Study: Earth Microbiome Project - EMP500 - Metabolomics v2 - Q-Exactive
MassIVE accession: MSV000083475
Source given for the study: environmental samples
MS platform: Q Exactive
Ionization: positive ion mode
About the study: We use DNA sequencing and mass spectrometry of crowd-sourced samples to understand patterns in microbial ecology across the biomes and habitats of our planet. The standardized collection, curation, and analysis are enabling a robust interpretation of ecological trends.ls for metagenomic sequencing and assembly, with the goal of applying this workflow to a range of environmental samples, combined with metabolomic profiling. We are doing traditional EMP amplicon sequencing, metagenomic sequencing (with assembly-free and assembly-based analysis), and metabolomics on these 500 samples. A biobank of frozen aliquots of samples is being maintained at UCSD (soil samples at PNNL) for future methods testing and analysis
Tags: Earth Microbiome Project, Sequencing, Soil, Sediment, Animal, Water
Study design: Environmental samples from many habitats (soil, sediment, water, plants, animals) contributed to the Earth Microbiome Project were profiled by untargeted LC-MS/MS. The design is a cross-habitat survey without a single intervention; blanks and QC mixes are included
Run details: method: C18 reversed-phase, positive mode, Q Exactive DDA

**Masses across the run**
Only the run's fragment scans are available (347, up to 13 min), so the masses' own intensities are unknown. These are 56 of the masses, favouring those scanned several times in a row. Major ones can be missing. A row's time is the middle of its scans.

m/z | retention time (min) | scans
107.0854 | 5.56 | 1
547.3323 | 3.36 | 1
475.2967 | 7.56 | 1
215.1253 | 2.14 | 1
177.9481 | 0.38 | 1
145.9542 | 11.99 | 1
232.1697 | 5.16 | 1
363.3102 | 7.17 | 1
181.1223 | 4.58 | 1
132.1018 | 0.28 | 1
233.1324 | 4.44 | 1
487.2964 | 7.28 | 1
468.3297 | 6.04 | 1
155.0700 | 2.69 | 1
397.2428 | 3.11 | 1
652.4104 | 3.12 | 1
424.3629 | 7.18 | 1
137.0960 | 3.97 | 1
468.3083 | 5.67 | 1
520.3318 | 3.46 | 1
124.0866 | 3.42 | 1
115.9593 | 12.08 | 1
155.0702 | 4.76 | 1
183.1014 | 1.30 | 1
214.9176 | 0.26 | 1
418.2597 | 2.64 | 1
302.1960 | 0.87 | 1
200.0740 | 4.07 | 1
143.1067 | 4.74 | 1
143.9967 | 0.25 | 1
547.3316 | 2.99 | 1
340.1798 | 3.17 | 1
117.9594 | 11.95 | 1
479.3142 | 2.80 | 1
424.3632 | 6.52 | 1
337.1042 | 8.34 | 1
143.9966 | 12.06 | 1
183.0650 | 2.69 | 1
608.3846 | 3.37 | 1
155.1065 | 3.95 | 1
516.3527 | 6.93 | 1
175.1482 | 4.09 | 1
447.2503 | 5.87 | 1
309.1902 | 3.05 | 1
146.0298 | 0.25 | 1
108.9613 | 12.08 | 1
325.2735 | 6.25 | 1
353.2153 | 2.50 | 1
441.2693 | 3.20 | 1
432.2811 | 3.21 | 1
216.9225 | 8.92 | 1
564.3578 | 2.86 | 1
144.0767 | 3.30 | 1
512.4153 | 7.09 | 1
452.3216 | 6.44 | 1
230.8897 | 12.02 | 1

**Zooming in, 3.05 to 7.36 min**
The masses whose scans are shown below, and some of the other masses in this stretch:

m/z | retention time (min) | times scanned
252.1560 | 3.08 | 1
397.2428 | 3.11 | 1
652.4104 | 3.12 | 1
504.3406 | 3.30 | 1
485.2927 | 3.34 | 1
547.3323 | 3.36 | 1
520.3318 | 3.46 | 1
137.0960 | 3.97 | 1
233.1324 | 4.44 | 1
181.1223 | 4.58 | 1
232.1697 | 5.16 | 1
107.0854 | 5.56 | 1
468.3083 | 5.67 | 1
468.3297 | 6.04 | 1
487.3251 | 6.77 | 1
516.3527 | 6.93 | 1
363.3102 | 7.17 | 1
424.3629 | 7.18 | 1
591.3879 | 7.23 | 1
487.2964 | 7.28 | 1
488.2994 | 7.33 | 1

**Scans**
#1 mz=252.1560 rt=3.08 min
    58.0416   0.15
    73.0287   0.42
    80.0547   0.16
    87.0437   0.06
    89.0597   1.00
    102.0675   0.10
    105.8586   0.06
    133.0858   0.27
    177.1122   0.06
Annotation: Fragments with one fitting formula: 133.0858 C6H13O3+, 89.0597 C4H9O2+, 87.0437 C4H7O2+, 73.0287 C3H5O2+.

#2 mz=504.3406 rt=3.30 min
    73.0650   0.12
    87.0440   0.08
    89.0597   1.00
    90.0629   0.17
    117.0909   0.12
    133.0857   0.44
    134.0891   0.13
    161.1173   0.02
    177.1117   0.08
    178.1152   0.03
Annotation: Fragments with one fitting formula: 133.0857 C6H13O3+, 117.0909 C6H13O2+, 89.0597 C4H9O2+, 87.0440 C4H7O2+, 73.0650 C4H9O+. Ranked ion formulas (unconfirmed): C24H52NNaO6P+ 0.18.

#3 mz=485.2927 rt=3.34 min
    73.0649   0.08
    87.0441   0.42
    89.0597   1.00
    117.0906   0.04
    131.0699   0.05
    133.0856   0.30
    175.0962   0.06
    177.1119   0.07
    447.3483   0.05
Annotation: Ion formula C22H45O11+; adduct and structure open.
Assigned peaks: m/z 73.0649 C4H9O+; m/z 87.0441 C4H7O2+; m/z 89.0597 C4H9O2+; m/z 117.0906 C6H13O2+; m/z 131.0699 C6H11O3+; m/z 133.0856 C6H13O3+; m/z 175.0962 C8H15O4+; m/z 177.1119 C8H17O4+

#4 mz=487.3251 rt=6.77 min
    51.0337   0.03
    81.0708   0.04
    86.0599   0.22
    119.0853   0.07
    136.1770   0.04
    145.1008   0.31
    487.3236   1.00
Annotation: Fragments with one fitting formula: 145.1008 C11H13+, 119.0853 C9H11+, 86.0599 C4H8NO+.

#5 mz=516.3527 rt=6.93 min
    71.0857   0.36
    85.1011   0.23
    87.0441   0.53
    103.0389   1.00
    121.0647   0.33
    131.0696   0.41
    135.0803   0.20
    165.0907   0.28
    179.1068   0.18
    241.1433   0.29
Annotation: [M+NH4]+ of C27H46O8; a weak lead is CCCCCCCCCc1ccc(OCCOCCOCCOCCOCCOCC(=O)O)cc1 or something close to it.
Assigned peaks: m/z 71.0857 C5H11+; m/z 85.1011 C6H13+; m/z 87.0441 C4H7O2+; m/z 103.0389 C4H7O3+; m/z 121.0647 C8H9O+; m/z 131.0696 C6H11O3+; m/z 135.0803 C9H11O+; m/z 165.0907 C10H13O2+; m/z 179.1068 C11H15O2+; m/z 241.1433 C13H21O4+
Candidates for C27H46O8 [M+NH4]+, with the chance of each: CCCCCCCCCc1ccc(OCCOCCOCCOCCOCCOCC(=O)O)cc1, p=42%; CCC(C)CCC(CC)c1ccc(OCCOCCOCCOCCOCCOCC(=O)O)cc1, p=8%; other, p=50%

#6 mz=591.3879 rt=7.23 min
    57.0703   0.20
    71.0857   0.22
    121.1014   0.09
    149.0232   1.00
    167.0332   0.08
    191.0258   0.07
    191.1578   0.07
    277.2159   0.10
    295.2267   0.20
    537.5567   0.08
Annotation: Tentative composition C34H55O8+.
Assigned peaks: m/z 57.0703 C4H9+; m/z 71.0857 C5H11+; m/z 121.1014 C9H13+; m/z 149.0232 C8H5O3+; m/z 167.0332 C8H7O4+; m/z 277.2159 C18H29O2+; m/z 295.2267 C18H31O3+

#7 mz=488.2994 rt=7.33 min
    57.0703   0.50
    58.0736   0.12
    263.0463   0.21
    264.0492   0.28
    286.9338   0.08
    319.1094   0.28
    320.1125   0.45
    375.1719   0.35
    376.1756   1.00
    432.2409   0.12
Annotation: Fragments with one fitting formula: 57.0703 C4H9+. Ranked ion formulas (unconfirmed): C28H42NO6+ 0.27.

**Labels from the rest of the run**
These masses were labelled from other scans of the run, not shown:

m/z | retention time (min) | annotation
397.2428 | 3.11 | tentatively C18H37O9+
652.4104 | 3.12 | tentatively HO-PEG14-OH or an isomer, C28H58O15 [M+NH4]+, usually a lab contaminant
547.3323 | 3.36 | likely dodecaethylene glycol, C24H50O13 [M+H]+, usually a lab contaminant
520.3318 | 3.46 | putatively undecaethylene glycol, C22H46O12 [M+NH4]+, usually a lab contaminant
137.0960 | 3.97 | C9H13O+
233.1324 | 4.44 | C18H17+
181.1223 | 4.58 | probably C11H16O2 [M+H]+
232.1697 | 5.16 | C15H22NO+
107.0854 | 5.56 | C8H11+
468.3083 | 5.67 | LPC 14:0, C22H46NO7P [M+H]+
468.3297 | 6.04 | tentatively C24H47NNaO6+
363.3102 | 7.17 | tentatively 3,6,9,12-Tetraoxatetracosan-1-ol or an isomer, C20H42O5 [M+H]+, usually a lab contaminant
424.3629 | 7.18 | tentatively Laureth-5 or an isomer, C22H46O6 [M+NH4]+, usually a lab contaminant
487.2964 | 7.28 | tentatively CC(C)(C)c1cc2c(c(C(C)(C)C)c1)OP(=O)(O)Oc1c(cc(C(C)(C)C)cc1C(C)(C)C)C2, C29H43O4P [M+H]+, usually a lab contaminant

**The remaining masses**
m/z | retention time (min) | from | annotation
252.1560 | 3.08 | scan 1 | not assigned
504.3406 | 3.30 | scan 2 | not assigned
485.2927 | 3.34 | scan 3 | C22H45O11+
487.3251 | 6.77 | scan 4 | not assigned
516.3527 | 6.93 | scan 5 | tentatively CCCCCCCCCc1ccc(OCCOCCOCCOCCOCCOCC(=O)O)cc1 or an isomer, C27H46O8 [M+NH4]+, usually a lab contaminant
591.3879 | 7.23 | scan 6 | tentatively C34H55O8+
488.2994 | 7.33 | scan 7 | not assigned